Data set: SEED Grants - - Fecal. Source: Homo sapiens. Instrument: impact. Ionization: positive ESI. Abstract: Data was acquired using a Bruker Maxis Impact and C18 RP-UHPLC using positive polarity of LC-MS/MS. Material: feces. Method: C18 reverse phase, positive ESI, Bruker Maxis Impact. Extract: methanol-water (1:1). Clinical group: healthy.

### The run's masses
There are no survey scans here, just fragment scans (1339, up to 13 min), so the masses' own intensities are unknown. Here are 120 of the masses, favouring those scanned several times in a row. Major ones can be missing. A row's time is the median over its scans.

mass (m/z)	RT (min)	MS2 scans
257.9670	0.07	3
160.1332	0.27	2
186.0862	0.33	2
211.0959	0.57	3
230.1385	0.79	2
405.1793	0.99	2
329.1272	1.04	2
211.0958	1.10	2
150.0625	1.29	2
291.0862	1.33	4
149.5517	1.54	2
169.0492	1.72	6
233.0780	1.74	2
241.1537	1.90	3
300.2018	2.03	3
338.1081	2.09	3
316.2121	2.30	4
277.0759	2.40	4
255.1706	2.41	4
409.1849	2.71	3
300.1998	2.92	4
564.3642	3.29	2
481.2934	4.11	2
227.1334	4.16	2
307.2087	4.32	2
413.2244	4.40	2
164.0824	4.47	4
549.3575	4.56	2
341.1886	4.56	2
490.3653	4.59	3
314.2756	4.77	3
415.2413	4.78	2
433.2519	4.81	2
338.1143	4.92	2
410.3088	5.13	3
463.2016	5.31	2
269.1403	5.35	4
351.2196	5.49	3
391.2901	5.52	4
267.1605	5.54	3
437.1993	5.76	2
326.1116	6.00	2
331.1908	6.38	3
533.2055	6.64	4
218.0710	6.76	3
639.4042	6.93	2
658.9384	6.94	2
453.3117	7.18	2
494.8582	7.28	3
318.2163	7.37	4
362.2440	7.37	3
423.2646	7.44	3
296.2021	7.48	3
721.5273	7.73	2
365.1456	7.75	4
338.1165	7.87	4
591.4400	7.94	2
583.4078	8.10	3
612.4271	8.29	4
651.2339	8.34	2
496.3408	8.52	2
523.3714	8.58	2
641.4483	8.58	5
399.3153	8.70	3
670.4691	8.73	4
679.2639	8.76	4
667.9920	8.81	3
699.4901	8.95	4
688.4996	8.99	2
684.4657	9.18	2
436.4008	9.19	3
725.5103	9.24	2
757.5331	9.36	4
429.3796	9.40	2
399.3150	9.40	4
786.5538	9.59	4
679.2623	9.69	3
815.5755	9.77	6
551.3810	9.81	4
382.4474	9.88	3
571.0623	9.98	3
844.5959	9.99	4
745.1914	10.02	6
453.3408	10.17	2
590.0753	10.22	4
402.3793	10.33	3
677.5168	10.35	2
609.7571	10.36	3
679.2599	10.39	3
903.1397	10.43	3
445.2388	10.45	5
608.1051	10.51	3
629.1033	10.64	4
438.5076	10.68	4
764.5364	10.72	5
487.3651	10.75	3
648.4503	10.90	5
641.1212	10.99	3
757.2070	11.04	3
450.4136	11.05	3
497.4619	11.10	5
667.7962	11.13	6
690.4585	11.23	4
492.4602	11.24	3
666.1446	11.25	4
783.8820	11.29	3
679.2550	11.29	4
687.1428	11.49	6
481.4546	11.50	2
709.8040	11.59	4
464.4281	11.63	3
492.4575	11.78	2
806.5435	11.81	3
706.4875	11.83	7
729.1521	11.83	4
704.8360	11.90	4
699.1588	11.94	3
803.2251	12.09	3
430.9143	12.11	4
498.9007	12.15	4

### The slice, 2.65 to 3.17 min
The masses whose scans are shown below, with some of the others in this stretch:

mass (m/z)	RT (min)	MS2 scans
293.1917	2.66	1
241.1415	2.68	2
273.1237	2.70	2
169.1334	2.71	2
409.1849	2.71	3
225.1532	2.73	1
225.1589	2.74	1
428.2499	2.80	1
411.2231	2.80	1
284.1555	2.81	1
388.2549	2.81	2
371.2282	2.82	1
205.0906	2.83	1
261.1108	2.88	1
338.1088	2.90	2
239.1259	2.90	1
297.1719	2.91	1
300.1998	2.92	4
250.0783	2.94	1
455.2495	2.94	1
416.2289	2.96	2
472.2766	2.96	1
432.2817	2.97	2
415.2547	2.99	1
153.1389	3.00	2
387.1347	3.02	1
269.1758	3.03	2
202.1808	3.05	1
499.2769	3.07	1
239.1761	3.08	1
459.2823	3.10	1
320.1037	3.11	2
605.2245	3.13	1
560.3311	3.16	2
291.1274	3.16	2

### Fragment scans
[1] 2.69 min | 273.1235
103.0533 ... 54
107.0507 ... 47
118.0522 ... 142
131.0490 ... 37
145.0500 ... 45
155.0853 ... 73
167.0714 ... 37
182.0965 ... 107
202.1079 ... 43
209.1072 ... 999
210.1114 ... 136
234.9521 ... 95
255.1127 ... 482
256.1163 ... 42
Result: Ion C15H17N2O3+, likely [M+H]+ of C15H16N2O3; structure open. Likely class: Carboxylic acids and derivatives.
Assigned peaks: m/z 103.0533 C8H7+; m/z 155.0853 C12H11+; m/z 182.0965 C13H12N+ loss of C2H5NO3; m/z 209.1072 C14H13N2+ loss of CH2O2 + H2O; m/z 255.1127 C15H15N2O2+ loss of H2O

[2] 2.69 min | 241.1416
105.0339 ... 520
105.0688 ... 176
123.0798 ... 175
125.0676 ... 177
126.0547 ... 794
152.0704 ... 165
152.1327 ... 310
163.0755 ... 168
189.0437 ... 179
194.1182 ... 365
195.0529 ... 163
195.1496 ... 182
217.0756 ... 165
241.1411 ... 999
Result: Tentative composition C13H21O4+. This spectrum alone may not be enough to confirm it. Some main peaks are unassigned, so the spectrum may be mixed.

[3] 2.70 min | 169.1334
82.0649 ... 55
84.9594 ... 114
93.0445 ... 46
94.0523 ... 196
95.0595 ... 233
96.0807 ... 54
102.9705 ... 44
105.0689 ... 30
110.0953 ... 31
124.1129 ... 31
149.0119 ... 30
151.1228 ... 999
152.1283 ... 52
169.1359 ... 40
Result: Composition C9H17N2O+; not identified further.
Assigned peaks: m/z 82.0649 C5H8N+ loss of C4H9NO; m/z 95.0595 C5H7N2+ loss of C4H10O; m/z 96.0807 C6H10N+ loss of C3H7NO; m/z 151.1228 C9H15N2+ loss of H2O

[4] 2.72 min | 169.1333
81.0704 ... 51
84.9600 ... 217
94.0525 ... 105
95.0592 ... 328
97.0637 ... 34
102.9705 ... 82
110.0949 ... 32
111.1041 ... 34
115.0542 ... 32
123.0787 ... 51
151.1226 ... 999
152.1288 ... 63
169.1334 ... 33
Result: Ion C9H17N2O+, likely [M+H]+ of C9H16N2O; structure open.
Assigned peaks: m/z 81.0704 C6H9+ loss of C3H8N2O; m/z 95.0592 C5H7N2+ loss of C4H10O; m/z 151.1226 C9H15N2+ loss of H2O; m/z 169.1334 C9H17N2O+ precursor
Candidates for C9H16N2O [M+H]+, with the chance of each: (2-pentyl-1H-imidazol-5-yl)methanol, CCCCCc1ncc(CO)[nH]1: 49%; (5-pentyl-1H-imidazol-2-yl)methanol, CCCCCc1cnc(CO)[nH]1: 8%; [2-(3-methylbutyl)-1H-imidazol-5-yl]methanol, CC(C)CCc1ncc(CO)[nH]1: 3%; not listed: 40%

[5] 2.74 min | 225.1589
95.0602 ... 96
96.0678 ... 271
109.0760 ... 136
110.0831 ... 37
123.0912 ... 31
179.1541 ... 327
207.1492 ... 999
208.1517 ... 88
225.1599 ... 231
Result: Composition C12H21N2O2+; not identified further.
Assigned peaks: m/z 95.0602 C5H7N2+; m/z 109.0760 C6H9N2+; m/z 179.1541 C11H19N2+ loss of CH2O2; m/z 207.1492 C12H19N2O+ loss of H2O; m/z 225.1599 C12H21N2O2+ precursor

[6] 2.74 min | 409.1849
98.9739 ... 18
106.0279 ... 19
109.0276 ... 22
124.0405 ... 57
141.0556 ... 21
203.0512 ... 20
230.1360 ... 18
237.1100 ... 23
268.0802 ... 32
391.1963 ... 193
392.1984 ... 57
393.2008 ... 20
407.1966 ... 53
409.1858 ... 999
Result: Tentative composition C19H30NaO8+. A better scan would help confirm this.

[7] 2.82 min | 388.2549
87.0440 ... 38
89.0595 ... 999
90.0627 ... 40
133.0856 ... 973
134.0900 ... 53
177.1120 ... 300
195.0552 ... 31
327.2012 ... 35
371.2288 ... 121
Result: Likely Octaethylene glycol, OCCOCCOCCOCCOCCOCCOCCOCCO (C16H34O9, [M+NH4]+). Likely class: Organooxygen compounds.
Assigned peaks: m/z 89.0595 C4H9O2+ (*CCOCCO); m/z 133.0856 C6H13O3+ (*CCOCCOCCO); m/z 177.1120 C8H17O4+ (*CCOCCOCCOCCO); m/z 371.2288 C16H35O9+ loss of NH3
Candidates for C16H34O9 [M+NH4]+, with the chance of each: Octaethylene glycol, OCCOCCOCCOCCOCCOCCOCCOCCO: 90%; not listed: 10%

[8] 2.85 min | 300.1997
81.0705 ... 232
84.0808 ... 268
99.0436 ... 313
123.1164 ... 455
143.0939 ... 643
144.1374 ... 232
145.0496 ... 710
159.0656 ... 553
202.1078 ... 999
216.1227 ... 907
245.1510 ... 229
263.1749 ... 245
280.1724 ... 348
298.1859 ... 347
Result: Tentative composition C12H30NO7+. This spectrum alone may not be enough to confirm it.
Assigned peaks: m/z 81.0705 C6H9+; m/z 99.0436 C5H7O2+; m/z 123.1164 C9H15+; m/z 145.0496 C6H9O4+; m/z 159.0656 C7H11O4+; m/z 202.1078 C9H16NO4+; m/z 216.1227 C10H18NO4+

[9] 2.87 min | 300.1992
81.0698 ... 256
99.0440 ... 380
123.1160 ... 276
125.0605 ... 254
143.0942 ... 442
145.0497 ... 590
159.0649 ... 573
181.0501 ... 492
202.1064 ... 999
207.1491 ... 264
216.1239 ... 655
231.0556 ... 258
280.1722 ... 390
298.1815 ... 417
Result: Small ions: 125.0605 C7H9O2+, 81.0698 C6H9+.

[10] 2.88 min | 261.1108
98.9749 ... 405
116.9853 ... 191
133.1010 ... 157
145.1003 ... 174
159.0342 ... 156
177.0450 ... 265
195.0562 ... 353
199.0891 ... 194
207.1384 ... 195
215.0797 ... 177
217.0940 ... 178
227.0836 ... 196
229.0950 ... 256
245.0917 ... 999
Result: Tentative composition C15H17O4+. A better scan would help confirm this. Some main peaks are unassigned, so the spectrum may be mixed.

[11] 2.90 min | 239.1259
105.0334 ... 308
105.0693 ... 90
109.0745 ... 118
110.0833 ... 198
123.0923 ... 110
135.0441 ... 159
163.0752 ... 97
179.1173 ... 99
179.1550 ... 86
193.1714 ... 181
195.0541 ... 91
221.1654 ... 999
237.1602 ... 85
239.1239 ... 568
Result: Losses from the precursor: C5H7NO3 to 110.0833. Small ions: 123.0923 C7H11N2+, 105.0693 C8H9+.

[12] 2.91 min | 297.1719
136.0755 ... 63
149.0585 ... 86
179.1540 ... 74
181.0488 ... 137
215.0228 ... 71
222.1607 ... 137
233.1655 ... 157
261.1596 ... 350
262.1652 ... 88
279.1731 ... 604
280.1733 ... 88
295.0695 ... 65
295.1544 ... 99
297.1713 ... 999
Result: Tentative composition C16H25O5+. This spectrum alone may not be enough to confirm it.

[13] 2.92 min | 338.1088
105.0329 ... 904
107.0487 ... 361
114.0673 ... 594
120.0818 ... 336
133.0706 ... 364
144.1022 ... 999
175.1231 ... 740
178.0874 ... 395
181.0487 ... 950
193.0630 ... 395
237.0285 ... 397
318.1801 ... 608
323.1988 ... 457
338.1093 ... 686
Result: Small ions: 120.0818 C8H10N+. Commonly read as 120.0818 (phenylalanine immonium), though other structures fit.

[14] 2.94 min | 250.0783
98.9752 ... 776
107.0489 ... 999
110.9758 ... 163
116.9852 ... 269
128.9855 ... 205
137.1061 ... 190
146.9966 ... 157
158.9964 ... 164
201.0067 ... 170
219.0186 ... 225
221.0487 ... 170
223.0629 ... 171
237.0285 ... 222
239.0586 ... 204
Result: No confident match or formula.

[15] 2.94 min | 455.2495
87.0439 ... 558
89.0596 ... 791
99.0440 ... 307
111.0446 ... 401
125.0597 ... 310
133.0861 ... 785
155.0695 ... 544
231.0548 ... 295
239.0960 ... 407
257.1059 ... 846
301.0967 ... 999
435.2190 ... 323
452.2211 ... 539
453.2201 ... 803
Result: Tentative composition C20H39O11+.

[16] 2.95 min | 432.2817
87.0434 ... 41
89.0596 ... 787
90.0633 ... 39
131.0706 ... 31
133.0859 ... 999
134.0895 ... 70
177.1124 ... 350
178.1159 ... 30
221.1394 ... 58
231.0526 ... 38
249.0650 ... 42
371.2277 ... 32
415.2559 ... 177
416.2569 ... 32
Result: Likely Nonaethylene glycol, OCCOCCOCCOCCOCCOCCOCCOCCOCCO (C18H38O10, [M+NH4]+). Likely class: Organooxygen compounds.
Assigned peaks: m/z 87.0434 C4H7O2+; m/z 89.0596 C4H9O2+ (*CCOCCO); m/z 133.0859 C6H13O3+ (*CCOCCOCCO); m/z 177.1124 C8H17O4+ (*CCOCCOCCOCCO); m/z 221.1394 C10H21O5+ (*CCOCCOCCOCCOCCO); m/z 415.2559 C18H39O10+ loss of NH3
Candidates for C18H38O10 [M+NH4]+, with the chance of each: Nonaethylene glycol, OCCOCCOCCOCCOCCOCCOCCOCCOCCO: 87%; not listed: 13%

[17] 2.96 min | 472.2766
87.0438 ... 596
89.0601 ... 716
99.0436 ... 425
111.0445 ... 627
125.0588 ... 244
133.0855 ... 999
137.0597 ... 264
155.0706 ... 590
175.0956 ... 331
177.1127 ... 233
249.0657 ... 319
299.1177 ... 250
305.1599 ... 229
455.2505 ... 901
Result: Ion C20H42NO11+, likely [M+NH4]+ of C20H38O11; structure open.
Assigned peaks: m/z 87.0438 C4H7O2+; m/z 89.0601 C4H9O2+; m/z 99.0436 C5H7O2+; m/z 111.0445 C6H7O2+; m/z 125.0588 C7H9O2+; m/z 133.0855 C6H13O3+; m/z 137.0597 C8H9O2+; m/z 155.0706 C8H11O3+; m/z 175.0956 C8H15O4+; m/z 177.1127 C8H17O4+; m/z 455.2505 C20H39O11+ loss of NH3
Candidates for C20H38O11 [M+NH4]+, with the chance of each: OCCOCCOCCOCCOC=COC=COCCOCCOCCOCCO (in silico): 6%; OCCOCCOCCOCCOC1COC2C(OCCOCCOCCO)COC12 (in silico): 4%; not listed: 90%

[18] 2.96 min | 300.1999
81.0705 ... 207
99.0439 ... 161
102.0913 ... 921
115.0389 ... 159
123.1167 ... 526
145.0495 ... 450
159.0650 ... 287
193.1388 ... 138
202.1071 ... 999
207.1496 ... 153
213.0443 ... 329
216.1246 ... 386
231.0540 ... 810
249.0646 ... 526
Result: Reads as magnesium adduct ion (MgC12H31NO4Na+).

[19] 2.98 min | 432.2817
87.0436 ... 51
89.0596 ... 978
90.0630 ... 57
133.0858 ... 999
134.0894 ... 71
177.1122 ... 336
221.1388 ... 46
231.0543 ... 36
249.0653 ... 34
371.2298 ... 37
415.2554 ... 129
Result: Likely Nonaethylene glycol, OCCOCCOCCOCCOCCOCCOCCOCCOCCO (C18H38O10, [M+NH4]+). Likely class: Organooxygen compounds.
Assigned peaks: m/z 87.0436 C4H7O2+; m/z 89.0596 C4H9O2+ (*CCOCCO); m/z 133.0858 C6H13O3+ (*CCOCCOCCO); m/z 177.1122 C8H17O4+ (*CCOCCOCCOCCO); m/z 221.1388 C10H21O5+ (*CCOCCOCCOCCOCCO); m/z 415.2554 C18H39O10+ loss of NH3
Candidates for C18H38O10 [M+NH4]+, with the chance of each: Nonaethylene glycol, OCCOCCOCCOCCOCCOCCOCCOCCOCCO: 87%; not listed: 13%

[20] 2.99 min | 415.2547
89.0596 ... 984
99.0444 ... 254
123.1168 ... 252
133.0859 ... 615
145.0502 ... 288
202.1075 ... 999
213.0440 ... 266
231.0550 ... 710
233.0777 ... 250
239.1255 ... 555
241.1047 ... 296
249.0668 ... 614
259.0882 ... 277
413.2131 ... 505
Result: Comes out with scan 16, and the two masses fit one molecule, C18H38O10, as [M+NH4]+ there and [M+H]+ here. The ion is then C18H39O10+.

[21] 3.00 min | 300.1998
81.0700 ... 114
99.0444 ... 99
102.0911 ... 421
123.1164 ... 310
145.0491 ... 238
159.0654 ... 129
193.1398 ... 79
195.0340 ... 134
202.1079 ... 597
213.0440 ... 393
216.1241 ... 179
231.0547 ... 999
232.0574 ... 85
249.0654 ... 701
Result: Small ions: 123.1164 C9H15+, 81.0700 C6H9+.

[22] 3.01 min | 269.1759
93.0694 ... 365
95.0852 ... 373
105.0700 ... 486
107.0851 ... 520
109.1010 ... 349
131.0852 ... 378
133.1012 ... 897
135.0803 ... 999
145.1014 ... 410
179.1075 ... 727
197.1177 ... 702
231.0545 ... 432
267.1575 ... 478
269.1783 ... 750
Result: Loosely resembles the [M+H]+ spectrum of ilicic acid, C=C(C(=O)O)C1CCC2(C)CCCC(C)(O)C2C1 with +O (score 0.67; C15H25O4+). Tentative formulas, best first: C15H25O4+, score 0.54. If right, neutral C15H24O4, [M+H]+. If C15H25O4+: fragment formulas: 197.1177 C11H17O3+, 179.1075 C11H15O2+, 145.1014 C11H13+, 135.0803 C9H11O+, 133.1012 C10H13+, 131.0852 C10H11+, 109.1010 C8H13+, 107.0851 C8H11+, 105.0700 C8H9+, 95.0852 C7H11+, 93.0694 C7H9+.

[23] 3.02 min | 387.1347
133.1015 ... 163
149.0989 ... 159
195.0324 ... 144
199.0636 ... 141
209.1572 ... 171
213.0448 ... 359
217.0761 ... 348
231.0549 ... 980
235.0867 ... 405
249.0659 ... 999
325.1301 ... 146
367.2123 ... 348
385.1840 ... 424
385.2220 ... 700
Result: Small ions: 133.1015 C10H13+.

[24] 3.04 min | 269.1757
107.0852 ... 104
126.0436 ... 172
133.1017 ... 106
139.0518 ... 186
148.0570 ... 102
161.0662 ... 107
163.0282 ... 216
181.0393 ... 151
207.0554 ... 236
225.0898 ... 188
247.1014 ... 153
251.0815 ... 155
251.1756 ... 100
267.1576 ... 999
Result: Tentative composition C15H25O4+. A better scan would help confirm this. Some main peaks are unassigned, so the spectrum may be mixed.

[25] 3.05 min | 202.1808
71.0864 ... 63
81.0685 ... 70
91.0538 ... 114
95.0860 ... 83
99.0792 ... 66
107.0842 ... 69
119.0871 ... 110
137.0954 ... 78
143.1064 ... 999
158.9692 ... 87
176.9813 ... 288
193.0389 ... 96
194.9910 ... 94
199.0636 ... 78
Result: Tentative composition C11H24NO2+.
Assigned peaks: m/z 71.0864 C5H11+; m/z 81.0685 C6H9+; m/z 91.0538 C7H7+; m/z 95.0860 C7H11+; m/z 99.0792 C6H11O+; m/z 107.0842 C8H11+; m/z 143.1064 C8H15O2+ loss of C3H9N

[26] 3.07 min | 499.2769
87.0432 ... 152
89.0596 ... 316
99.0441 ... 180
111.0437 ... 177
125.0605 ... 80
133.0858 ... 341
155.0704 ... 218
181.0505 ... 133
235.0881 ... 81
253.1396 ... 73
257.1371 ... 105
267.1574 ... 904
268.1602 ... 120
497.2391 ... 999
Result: Tentative composition C22H43O12+. Another ion of the same compound would help confirm this.
Assigned peaks: m/z 87.0432 C4H7O2+; m/z 89.0596 C4H9O2+; m/z 99.0441 C5H7O2+; m/z 111.0437 C6H7O2+; m/z 125.0605 C7H9O2+; m/z 133.0858 C6H13O3+; m/z 155.0704 C8H11O3+; m/z 181.0505 C9H9O4+; m/z 257.1371 C13H21O5+; m/z 267.1574 C15H23O4+

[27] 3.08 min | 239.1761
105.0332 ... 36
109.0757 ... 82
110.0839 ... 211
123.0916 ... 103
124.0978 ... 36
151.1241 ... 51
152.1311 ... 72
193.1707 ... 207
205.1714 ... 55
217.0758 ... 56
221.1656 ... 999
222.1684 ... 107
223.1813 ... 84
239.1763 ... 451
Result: Ion C13H23N2O2+, likely [M+H]+ of C13H22N2O2; structure open.
Assigned peaks: m/z 109.0757 C6H9N2+; m/z 123.0916 C7H11N2+; m/z 193.1707 C12H21N2+ loss of CH2O2; m/z 221.1656 C13H21N2O+ loss of H2O; m/z 239.1763 C13H23N2O2+ precursor

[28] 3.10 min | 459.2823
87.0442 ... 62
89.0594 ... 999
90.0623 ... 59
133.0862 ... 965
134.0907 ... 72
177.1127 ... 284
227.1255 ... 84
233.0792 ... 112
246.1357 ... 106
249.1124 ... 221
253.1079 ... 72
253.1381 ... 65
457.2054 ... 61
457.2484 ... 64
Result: Likely decaethylene glycol, OCCOCCOCCOCCOCCOCCOCCOCCOCCOCCO (C20H42O11, [M+H]+). Likely class: Organooxygen compounds.
Assigned peaks: m/z 87.0442 C4H7O2+; m/z 89.0594 C4H9O2+ (*CCOCCO); m/z 133.0862 C6H13O3+ (*CCOCCOCCO); m/z 177.1127 C8H17O4+ (*CCOCCOCCOCCO); m/z 227.1255 C12H19O4+; m/z 233.0792 C13H13O4+; m/z 249.1124 C14H17O4+
Candidates for C20H42O11 [M+H]+, with the chance of each: decaethylene glycol, OCCOCCOCCOCCOCCOCCOCCOCCOCCOCCO: 83%; not listed: 17%

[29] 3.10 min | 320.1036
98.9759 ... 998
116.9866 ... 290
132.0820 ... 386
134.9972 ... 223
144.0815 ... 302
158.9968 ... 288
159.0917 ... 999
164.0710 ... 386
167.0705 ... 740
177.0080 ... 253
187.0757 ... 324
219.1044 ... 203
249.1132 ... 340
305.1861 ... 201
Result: Small ions: 144.0815 C10H10N+.

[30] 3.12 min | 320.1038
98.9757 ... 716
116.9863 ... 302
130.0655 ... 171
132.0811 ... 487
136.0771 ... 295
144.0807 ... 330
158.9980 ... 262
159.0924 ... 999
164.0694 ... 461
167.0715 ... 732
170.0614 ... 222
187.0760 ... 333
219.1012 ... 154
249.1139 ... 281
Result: Small ions: 144.0807 C10H10N+, 132.0811 C9H10N+, 130.0655 C9H8N+. Commonly read as 130.0655 (indole methylene), though other structures fit.

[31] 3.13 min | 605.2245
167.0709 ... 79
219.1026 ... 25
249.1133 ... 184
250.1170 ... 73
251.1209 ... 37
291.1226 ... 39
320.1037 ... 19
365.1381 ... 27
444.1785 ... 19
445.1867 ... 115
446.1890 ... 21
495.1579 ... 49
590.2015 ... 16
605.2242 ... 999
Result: [M+Na]+ of C28H38O13; a weak lead is Lyoniresinol 9'-glucoside, COc1cc(C2c3c(cc(OC)c(O)c3OC)CC(CO)C2COC2OC(CO)C(O)C(O)C2O)cc(OC)c1O or something close to it. A better scan would help confirm this.
Assigned peaks: m/z 167.0709 C9H11O3+; m/z 219.1026 C13H15O3+; m/z 249.1133 C14H17O4+; m/z 291.1226 C16H19O5+; m/z 445.1867 C24H29O8+; m/z 605.2242 C28H38NaO13+ precursor

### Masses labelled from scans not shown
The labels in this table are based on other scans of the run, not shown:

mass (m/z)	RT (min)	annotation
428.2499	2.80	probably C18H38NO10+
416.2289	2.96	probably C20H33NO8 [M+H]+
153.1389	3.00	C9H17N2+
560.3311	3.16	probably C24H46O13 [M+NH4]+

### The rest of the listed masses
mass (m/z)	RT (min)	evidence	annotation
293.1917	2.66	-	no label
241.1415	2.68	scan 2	tentatively C13H21O4+ (the spectrum may be mixed)
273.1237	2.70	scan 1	probably C15H16N2O3 [M+H]+
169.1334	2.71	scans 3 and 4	probably C9H16N2O [M+H]+
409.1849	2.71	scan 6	tentatively C19H30NaO8+
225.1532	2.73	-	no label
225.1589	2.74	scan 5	C12H21N2O2+
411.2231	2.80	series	probably a PEG-type polymer or detergent, in a series with steps of C2H4O
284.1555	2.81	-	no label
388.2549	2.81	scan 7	likely Octaethylene glycol, C16H34O9 [M+NH4]+, usually a lab contaminant
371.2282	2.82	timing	probably [M+H]+ of the molecule that gives 388.2549 (likely Octaethylene glycol), usually a lab contaminant
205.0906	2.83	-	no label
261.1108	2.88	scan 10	tentatively C15H17O4+ (the spectrum may be mixed)
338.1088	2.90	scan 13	no label
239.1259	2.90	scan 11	no label
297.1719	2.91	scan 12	tentatively C16H25O5+
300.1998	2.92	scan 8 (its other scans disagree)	tentatively C12H30NO7+
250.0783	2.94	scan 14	no label
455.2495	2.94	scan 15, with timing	probably [M+H]+ of the molecule that gives 472.2766 (C20H38O11)
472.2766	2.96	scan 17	probably C20H38O11 [M+NH4]+
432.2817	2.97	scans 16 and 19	likely Nonaethylene glycol, C18H38O10 [M+NH4]+, usually a lab contaminant
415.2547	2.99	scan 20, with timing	probably [M+H]+ of the molecule that gives 432.2817 (likely Nonaethylene glycol), usually a lab contaminant
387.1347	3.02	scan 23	no label
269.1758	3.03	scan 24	tentatively C15H25O4+ (the spectrum may be mixed)
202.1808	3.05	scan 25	tentatively C11H24NO2+
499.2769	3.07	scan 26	tentatively C22H43O12+, in a PEG-type series, so probably a contaminant
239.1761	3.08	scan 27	probably C13H22N2O2 [M+H]+
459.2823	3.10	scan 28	likely decaethylene glycol, C20H42O11 [M+H]+, usually a lab contaminant
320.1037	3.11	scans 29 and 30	no label
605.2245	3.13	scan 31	tentatively Lyoniresinol 9'-glucoside or an isomer, C28H38O13 [M+Na]+
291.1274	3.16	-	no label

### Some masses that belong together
- At 2.81 min, 2 masses probably come from one molecule, likely Octaethylene glycol (C16H34O9), usually a lab contaminant: 388.2549 [M+NH4]+ and 371.2282 [M+H]+.
- At 2.96 min, 2 masses probably come from one molecule, C20H38O11: 472.2766 [M+NH4]+ and 455.2495 [M+H]+.
- At 2.97 min, 2 masses probably come from one molecule, likely Nonaethylene glycol (C18H38O10), usually a lab contaminant: 432.2817 [M+NH4]+ and 415.2547 [M+H]+.